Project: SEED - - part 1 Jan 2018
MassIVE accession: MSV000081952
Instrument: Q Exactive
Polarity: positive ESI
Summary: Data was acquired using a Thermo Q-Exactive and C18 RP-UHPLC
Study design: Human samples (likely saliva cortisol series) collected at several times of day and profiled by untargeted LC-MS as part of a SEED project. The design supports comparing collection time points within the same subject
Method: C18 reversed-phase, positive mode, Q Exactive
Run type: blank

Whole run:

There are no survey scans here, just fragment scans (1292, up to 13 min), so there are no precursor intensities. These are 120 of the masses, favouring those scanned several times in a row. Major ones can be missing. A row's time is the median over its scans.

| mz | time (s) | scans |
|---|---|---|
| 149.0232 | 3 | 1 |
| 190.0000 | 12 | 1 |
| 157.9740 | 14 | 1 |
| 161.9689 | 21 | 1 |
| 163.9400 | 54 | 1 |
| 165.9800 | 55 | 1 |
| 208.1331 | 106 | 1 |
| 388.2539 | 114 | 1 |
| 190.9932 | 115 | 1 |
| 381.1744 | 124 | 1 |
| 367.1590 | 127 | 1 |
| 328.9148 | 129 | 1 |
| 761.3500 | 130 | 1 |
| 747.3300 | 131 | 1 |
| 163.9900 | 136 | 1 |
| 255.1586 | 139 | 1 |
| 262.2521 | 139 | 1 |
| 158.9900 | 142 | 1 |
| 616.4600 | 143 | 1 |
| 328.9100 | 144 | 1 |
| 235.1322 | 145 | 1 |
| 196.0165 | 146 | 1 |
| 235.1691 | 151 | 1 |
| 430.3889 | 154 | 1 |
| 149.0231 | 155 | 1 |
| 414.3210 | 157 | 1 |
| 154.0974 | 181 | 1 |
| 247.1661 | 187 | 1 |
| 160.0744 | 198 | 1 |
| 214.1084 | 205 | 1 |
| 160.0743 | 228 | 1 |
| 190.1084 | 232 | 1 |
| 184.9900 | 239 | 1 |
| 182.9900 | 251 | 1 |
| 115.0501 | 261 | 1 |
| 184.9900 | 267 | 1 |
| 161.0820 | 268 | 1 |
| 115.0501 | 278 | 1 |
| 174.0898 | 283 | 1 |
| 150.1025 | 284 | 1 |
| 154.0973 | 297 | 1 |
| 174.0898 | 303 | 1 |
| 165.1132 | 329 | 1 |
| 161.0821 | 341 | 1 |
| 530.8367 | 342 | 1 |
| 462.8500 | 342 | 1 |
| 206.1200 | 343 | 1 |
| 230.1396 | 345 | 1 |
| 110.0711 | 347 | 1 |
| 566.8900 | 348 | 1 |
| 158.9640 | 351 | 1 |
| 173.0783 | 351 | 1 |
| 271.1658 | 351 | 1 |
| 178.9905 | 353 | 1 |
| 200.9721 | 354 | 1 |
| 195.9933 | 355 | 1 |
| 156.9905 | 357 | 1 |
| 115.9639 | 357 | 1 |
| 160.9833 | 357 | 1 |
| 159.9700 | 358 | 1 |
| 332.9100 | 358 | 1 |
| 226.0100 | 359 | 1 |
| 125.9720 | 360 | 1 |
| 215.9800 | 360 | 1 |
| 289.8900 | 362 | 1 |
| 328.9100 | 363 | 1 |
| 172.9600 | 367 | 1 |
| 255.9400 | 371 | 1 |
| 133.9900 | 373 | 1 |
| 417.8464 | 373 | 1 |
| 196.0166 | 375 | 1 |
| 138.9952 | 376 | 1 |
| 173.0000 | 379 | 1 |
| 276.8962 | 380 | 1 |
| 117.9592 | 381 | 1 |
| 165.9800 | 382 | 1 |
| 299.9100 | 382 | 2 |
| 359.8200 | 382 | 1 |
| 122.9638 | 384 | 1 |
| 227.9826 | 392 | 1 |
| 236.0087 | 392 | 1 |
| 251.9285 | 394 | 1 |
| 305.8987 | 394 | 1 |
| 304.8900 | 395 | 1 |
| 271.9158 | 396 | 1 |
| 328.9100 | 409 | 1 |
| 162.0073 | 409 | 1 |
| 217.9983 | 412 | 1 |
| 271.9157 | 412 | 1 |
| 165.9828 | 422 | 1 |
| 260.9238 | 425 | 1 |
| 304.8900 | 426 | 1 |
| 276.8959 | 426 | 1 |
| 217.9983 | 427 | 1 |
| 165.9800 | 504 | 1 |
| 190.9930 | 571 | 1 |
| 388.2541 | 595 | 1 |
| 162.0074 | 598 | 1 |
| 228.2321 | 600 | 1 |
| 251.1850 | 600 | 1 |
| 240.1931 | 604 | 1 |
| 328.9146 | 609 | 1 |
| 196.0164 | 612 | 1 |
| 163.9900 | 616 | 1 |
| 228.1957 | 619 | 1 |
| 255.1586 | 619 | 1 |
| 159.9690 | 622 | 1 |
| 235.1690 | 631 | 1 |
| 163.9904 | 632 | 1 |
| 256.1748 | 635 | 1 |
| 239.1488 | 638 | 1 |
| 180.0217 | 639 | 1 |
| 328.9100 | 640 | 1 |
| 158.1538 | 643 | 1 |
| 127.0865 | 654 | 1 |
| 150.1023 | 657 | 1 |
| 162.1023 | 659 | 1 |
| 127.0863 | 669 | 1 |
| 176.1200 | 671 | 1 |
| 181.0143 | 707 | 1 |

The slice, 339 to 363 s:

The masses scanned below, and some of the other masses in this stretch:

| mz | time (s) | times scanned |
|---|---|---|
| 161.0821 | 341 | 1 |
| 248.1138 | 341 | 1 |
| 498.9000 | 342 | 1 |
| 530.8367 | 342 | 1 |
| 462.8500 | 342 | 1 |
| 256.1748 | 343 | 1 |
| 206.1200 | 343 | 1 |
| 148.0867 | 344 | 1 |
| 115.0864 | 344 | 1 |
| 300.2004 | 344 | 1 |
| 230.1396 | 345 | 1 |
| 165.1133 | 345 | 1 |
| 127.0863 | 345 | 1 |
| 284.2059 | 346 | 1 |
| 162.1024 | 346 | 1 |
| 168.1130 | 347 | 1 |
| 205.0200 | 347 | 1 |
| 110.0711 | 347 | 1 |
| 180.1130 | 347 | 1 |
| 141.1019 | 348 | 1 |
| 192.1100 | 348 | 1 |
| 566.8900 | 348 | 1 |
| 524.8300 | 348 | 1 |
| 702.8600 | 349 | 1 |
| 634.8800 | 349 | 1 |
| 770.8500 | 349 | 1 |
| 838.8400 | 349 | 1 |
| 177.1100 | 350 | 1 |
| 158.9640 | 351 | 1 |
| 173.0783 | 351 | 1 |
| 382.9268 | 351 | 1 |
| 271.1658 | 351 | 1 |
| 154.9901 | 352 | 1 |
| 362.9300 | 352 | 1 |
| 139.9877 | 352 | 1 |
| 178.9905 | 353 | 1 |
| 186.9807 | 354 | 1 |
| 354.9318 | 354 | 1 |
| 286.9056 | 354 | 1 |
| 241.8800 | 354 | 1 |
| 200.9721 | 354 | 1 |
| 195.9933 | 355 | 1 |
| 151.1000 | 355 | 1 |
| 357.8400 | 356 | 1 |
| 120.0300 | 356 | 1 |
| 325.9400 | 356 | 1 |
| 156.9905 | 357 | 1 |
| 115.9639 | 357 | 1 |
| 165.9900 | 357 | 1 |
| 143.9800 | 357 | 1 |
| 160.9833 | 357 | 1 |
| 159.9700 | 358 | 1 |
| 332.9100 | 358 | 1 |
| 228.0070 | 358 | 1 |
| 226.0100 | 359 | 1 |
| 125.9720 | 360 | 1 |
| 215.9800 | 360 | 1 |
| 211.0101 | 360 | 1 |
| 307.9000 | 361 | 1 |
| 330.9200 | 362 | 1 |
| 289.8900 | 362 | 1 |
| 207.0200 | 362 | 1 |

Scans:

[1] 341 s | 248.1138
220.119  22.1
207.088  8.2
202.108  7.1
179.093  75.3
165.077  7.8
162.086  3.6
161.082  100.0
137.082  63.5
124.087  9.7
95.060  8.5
Ion formula probably C11H14N5O2+.
Fragment ions: m/z 220.119 C10H14N5O+ (CO lost); m/z 207.088 C9H11N4O2+ (C2H3N lost); m/z 202.108 C10H12N5+ (CH2O2 lost); m/z 179.093 C8H11N4O+ (C3H3NO lost); m/z 165.077 C7H9N4O+ (C4H5NO lost); m/z 161.082 C8H9N4+ (C3H5NO2 lost); m/z 137.082 C6H9N4+; m/z 124.087 C6H10N3+; m/z 95.060 C5H7N2+

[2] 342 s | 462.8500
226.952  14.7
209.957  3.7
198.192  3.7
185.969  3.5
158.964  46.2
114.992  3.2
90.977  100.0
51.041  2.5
Probably not a sample metabolite as such: salt cluster ion, C4H8O10Cl2Na6K+.

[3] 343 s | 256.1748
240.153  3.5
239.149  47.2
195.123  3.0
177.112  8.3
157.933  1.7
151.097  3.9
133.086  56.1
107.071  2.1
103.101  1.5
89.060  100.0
Likely pentaethylene glycol, OCCOCCOCCOCCOCCO or a close isomer (C10H22O6, [M+NH4]+). Class: Organooxygen compounds.
Possible structures for C10H22O6 [M+NH4]+ (probability): pentaethylene glycol, OCCOCCOCCOCCOCCO: 46%; not listed: 54%
Fragment ions: m/z 239.149 C10H23O6+ (NH3 lost); m/z 177.112 C8H17O4+; m/z 133.086 C6H13O3+; m/z 89.060 C4H9O2+

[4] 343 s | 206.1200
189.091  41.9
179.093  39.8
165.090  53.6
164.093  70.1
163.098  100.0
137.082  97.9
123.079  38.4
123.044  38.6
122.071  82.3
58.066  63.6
Ion formula probably C12H16NO2+. This spectrum alone may not be enough to confirm it.
Fragment ions: m/z 189.091 C12H13O2+ (NH3 lost); m/z 165.090 C10H13O2+ (C2H3N lost); m/z 123.079 C8H11O+ (C4H5NO lost); m/z 123.044 C7H7O2+ (C5H9N lost); m/z 58.066 C3H8N+

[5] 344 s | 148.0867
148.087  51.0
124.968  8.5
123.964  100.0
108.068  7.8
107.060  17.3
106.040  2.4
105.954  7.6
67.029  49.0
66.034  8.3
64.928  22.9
Ion formula probably C8H10N3+. Much of the strong signal is not assigned to this ion.

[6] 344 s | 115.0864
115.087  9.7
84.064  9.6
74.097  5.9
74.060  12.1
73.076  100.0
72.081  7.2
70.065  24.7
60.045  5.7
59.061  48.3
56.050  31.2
C5H11N2O+; most likely C5H10N2O as [M+H]+. No structure assigned.
Fragment ions: m/z 115.087 C5H11N2O+ precursor; m/z 74.060 C3H8NO+ (C2H3N lost); m/z 73.076 C3H9N2+ (C2H2O lost); m/z 72.081 C4H10N+ (HNCO lost); m/z 70.065 C4H8N+ (CH3NO lost); m/z 60.045 C2H6NO+ (C3H5N lost); m/z 59.061 C2H7N2+ (C3H4O lost); m/z 56.050 C3H6N+ (C2H5NO lost)

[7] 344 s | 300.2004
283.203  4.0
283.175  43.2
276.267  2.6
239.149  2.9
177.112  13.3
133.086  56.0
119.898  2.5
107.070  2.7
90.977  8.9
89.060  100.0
[M+NH4]+ of C12H26O7; best candidate, uncertain: Hexaethylene glycol, OCCOCCOCCOCCOCCOCCO. Class: Organooxygen compounds.
Possible structures for C12H26O7 [M+NH4]+ (probability): Hexaethylene glycol, OCCOCCOCCOCCOCCOCCO: 55%; not listed: 45%
Fragment ions: m/z 283.175 C12H27O7+ (NH3 lost); m/z 133.086 C6H13O3+; m/z 89.060 C4H9O2+

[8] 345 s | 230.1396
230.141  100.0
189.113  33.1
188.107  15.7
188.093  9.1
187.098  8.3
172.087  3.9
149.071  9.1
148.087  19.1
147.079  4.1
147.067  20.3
Ion formula probably C12H16N5+.
Fragment ions: m/z 230.141 C12H16N5+ precursor; m/z 189.113 C10H13N4+ (C2H3N lost); m/z 188.093 C9H10N5+ (C3H6 lost); m/z 187.098 C10H11N4+ (C2H5N lost); m/z 172.087 C10H10N3+ (C2H6N2 lost); m/z 148.087 C8H10N3+ (C4H6N2 lost); m/z 147.067 C7H7N4+ (C5H9N lost)

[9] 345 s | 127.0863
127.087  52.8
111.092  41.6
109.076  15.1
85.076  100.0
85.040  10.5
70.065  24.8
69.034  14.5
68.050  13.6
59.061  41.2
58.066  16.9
C6H11N2O+; most likely C6H10N2O as [M+H]+. No structure assigned.
Fragment ions: m/z 127.087 C6H11N2O+ precursor; m/z 109.076 C6H9N2+ (H2O lost); m/z 85.076 C4H9N2+ (C2H2O lost); m/z 85.040 C3H5N2O+ (C3H6 lost); m/z 70.065 C4H8N+ (C2H3NO lost); m/z 69.034 C4H5O+ (C2H6N2 lost); m/z 68.050 C4H6N+ (C2H5NO lost); m/z 59.061 C2H7N2+ (C4H4O lost); m/z 58.066 C3H8N+ (C3H3NO lost)

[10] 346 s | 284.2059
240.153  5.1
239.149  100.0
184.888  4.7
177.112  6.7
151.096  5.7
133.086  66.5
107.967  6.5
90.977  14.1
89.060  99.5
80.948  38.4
C12H30NO6+; most likely C12H26O6 as [M+NH4]+. No structure assigned. Class: Organooxygen compounds.
Possible structures for C12H26O6 [M+NH4]+ (probability): 3,6,9,12,15-Pentaoxaheptadecan-1-ol, CCOCCOCCOCCOCCOCCO: 28%; not listed: 72%
Fragment ions: m/z 239.149 C10H23O6+ (C2H7N lost); m/z 151.096 C6H15O4+; m/z 133.086 C6H13O3+; m/z 89.060 C4H9O2+

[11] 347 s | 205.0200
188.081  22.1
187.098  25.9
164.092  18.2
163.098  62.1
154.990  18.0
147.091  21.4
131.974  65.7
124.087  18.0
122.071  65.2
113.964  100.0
Probably not a sample metabolite as such: iron adduct ion, FeC4H13N4S+.

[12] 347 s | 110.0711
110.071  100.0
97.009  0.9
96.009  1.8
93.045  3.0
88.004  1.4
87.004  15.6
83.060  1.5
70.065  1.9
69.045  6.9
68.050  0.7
Ion formula probably C5H8N3+.

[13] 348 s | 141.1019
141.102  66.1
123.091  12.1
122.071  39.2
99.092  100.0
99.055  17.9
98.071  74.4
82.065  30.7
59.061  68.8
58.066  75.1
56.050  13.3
C7H13N2O+; most likely C7H12N2O as [M+H]+. No structure assigned.
Fragment ions: m/z 141.102 C7H13N2O+ precursor; m/z 123.091 C7H11N2+ (H2O lost); m/z 99.092 C5H11N2+ (C2H2O lost); m/z 99.055 C4H7N2O+ (C3H6 lost); m/z 82.065 C5H8N+ (C2H5NO lost); m/z 59.061 C2H7N2+ (C5H6O lost); m/z 58.066 C3H8N+ (C4H5NO lost); m/z 56.050 C3H6N+ (C4H7NO lost)

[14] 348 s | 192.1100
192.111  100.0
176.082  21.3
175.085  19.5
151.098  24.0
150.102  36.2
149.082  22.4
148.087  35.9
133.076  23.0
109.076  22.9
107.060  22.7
Tentative formulas, best first: C8H15N3NaO+, score 0.12. Neutral losses: NH3 to 175.085.

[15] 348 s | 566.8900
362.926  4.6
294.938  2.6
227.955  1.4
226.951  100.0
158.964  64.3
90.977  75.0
Likely salt cluster ion.

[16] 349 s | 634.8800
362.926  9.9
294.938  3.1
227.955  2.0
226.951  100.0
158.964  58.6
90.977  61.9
Likely salt cluster ion.

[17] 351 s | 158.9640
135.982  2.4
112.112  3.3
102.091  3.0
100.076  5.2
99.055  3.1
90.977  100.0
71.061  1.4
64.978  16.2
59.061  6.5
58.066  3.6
Likely salt cluster ion.

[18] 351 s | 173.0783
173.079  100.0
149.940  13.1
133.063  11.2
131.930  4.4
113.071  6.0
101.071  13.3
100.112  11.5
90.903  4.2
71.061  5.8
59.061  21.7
No annotation.

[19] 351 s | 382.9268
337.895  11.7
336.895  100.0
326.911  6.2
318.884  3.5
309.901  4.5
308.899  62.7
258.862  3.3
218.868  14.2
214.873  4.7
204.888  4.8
Likely inorganic or metal-containing ion.

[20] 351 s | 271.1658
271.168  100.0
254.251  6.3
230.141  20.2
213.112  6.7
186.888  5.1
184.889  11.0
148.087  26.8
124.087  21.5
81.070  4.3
Ion formula probably C14H19N6+. This ion alone may not settle the call.
Fragment ions: m/z 271.168 C14H19N6+ precursor; m/z 230.141 C12H16N5+ (C2H3N lost); m/z 213.112 C12H13N4+ (C2H6N2 lost); m/z 148.087 C8H10N3+; m/z 124.087 C6H10N3+; m/z 81.070 C6H9+

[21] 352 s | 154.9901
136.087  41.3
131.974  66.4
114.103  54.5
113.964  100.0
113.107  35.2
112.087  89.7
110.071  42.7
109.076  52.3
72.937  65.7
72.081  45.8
Probably not a sample metabolite as such: iron adduct ion, FeC4H7N2O+.

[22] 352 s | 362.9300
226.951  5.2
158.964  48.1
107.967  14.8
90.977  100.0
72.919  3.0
Likely salt cluster ion.

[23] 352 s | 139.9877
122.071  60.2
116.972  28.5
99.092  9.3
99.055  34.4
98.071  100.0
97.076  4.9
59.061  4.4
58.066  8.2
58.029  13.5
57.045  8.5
No confident match or formula.

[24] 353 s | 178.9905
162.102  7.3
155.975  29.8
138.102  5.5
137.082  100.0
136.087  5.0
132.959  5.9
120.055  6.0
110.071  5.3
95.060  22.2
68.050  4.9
Likely inorganic or metal-containing ion. This scan alone may not settle the call.

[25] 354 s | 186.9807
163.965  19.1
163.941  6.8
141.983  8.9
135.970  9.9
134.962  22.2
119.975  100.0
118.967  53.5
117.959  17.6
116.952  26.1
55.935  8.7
Likely inorganic or metal-containing ion.

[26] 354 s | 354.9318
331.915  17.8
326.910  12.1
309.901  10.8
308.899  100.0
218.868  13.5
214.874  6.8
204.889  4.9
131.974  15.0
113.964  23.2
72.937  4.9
Likely inorganic or metal-containing ion.

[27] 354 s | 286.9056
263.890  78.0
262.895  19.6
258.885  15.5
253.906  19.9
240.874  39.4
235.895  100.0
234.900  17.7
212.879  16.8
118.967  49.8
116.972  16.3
Likely inorganic or metal-containing ion.

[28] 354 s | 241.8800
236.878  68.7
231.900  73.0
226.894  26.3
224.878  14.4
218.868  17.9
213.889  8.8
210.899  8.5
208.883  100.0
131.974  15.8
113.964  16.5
Likely inorganic or metal-containing ion.

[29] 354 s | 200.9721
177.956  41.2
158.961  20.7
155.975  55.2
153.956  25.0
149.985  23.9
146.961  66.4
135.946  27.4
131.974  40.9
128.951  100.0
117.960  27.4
Likely inorganic or metal-containing ion.

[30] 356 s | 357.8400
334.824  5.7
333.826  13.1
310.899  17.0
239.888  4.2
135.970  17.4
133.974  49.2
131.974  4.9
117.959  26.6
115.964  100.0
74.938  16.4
Likely inorganic or metal-containing ion.

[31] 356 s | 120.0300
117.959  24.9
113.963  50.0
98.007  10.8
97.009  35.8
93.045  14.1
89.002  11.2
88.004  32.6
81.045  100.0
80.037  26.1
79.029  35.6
Neutral losses: CH4O to 88.004.

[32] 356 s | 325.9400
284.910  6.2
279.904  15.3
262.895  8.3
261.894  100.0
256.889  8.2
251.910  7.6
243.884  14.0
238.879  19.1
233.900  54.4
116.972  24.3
Likely inorganic or metal-containing ion.

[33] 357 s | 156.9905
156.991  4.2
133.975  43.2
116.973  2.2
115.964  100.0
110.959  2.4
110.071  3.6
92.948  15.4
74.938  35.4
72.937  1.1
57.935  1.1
Likely inorganic or metal-containing ion.

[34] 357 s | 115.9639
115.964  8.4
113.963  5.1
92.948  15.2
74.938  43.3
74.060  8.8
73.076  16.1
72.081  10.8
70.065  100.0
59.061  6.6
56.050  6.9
Probably not a sample metabolite as such: nickel adduct ion, NiC2H4NO+. This scan alone may not settle the call.

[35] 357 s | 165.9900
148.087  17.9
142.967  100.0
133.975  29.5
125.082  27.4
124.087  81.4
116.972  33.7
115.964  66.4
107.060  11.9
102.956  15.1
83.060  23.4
Likely inorganic or metal-containing ion. This scan alone may not settle the call.

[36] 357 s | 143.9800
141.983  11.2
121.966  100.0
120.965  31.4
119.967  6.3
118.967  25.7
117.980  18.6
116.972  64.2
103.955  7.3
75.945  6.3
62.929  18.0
Likely inorganic or metal-containing ion.

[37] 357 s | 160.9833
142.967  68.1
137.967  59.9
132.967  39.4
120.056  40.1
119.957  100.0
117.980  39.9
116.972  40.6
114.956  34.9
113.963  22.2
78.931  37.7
Likely inorganic or metal-containing ion.

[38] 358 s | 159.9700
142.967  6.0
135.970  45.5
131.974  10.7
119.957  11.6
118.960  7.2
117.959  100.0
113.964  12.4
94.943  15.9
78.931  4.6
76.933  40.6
Likely inorganic or metal-containing ion.

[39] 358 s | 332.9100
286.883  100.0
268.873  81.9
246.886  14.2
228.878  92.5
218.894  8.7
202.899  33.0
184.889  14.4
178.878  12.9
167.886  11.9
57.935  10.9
Likely inorganic or metal-containing ion.

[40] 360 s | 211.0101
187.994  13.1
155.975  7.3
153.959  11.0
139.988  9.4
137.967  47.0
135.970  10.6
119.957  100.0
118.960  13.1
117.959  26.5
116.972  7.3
Likely inorganic or metal-containing ion.

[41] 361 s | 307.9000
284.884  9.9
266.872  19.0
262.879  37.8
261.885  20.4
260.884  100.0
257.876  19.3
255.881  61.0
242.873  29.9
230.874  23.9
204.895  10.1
Likely inorganic or metal-containing ion.

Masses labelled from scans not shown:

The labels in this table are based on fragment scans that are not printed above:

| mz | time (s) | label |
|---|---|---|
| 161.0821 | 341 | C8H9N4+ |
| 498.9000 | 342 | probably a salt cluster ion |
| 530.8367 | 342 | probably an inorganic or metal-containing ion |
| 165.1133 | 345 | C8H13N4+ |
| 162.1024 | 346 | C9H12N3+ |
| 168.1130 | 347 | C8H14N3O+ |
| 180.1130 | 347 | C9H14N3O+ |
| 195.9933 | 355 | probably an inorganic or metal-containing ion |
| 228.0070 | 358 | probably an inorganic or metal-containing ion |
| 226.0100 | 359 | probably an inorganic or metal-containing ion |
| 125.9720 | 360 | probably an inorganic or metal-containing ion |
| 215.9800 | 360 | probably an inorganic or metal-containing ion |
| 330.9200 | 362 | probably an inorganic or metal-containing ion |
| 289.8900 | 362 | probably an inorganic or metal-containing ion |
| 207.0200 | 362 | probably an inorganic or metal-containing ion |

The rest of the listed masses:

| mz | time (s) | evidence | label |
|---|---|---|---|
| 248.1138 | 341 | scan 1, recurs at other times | tentatively C11H14N5O2+ (perhaps background, or a peak's tail) |
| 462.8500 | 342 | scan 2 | probably a salt cluster ion |
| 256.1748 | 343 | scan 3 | likely pentaethylene glycol or an isomer, C10H22O6 [M+NH4]+, usually a lab contaminant |
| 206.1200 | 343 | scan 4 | tentatively C12H16NO2+ |
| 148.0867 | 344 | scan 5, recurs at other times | tentatively C8H10N3+ (the spectrum may be mixed) (perhaps background, or a peak's tail) |
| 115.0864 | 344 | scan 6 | probably C5H10N2O [M+H]+ |
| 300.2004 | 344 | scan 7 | tentatively Hexaethylene glycol, C12H26O7 [M+NH4]+, usually a lab contaminant |
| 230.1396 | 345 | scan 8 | tentatively C12H16N5+ |
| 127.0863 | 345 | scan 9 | probably C6H10N2O [M+H]+ |
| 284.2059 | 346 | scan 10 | probably C12H26O6 [M+NH4]+ |
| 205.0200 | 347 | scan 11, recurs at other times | probably an iron adduct ion (perhaps background, or a peak's tail) |
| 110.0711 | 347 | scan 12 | tentatively C5H8N3+ |
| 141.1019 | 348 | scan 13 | probably C7H12N2O [M+H]+ |
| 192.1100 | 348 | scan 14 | not assigned |
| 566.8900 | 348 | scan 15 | probably a salt cluster ion |
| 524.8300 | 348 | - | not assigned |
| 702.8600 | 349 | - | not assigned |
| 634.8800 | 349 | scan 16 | probably a salt cluster ion |
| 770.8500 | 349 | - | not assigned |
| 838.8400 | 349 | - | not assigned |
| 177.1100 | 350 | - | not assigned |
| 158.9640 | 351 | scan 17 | probably a salt cluster ion |
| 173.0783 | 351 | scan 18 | not assigned |
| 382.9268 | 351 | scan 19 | probably an inorganic or metal-containing ion |
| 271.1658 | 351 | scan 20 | tentatively C14H19N6+ |
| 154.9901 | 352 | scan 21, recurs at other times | probably an iron adduct ion (perhaps background, or a peak's tail) |
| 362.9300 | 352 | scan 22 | probably a salt cluster ion |
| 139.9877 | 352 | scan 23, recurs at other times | not assigned (perhaps background, or a peak's tail) |
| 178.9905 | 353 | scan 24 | probably an inorganic or metal-containing ion |
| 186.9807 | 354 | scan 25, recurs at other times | probably an inorganic or metal-containing ion (perhaps background, or a peak's tail) |
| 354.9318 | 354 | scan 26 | probably an inorganic or metal-containing ion |
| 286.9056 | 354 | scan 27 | probably an inorganic or metal-containing ion |
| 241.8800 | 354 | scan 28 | probably an inorganic or metal-containing ion |
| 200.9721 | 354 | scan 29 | probably an inorganic or metal-containing ion |
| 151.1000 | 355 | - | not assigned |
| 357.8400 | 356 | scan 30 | probably an inorganic or metal-containing ion |
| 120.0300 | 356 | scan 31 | not assigned |
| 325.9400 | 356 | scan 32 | probably an inorganic or metal-containing ion |
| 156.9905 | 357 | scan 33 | probably an inorganic or metal-containing ion |
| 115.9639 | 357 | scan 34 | probably a nickel adduct ion |
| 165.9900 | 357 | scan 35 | probably an inorganic or metal-containing ion |
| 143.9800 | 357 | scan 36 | probably an inorganic or metal-containing ion |
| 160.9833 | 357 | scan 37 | probably an inorganic or metal-containing ion |
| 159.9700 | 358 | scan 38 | probably an inorganic or metal-containing ion |
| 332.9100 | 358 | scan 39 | probably an inorganic or metal-containing ion |
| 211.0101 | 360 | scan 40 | probably an inorganic or metal-containing ion |
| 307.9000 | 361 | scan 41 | probably an inorganic or metal-containing ion |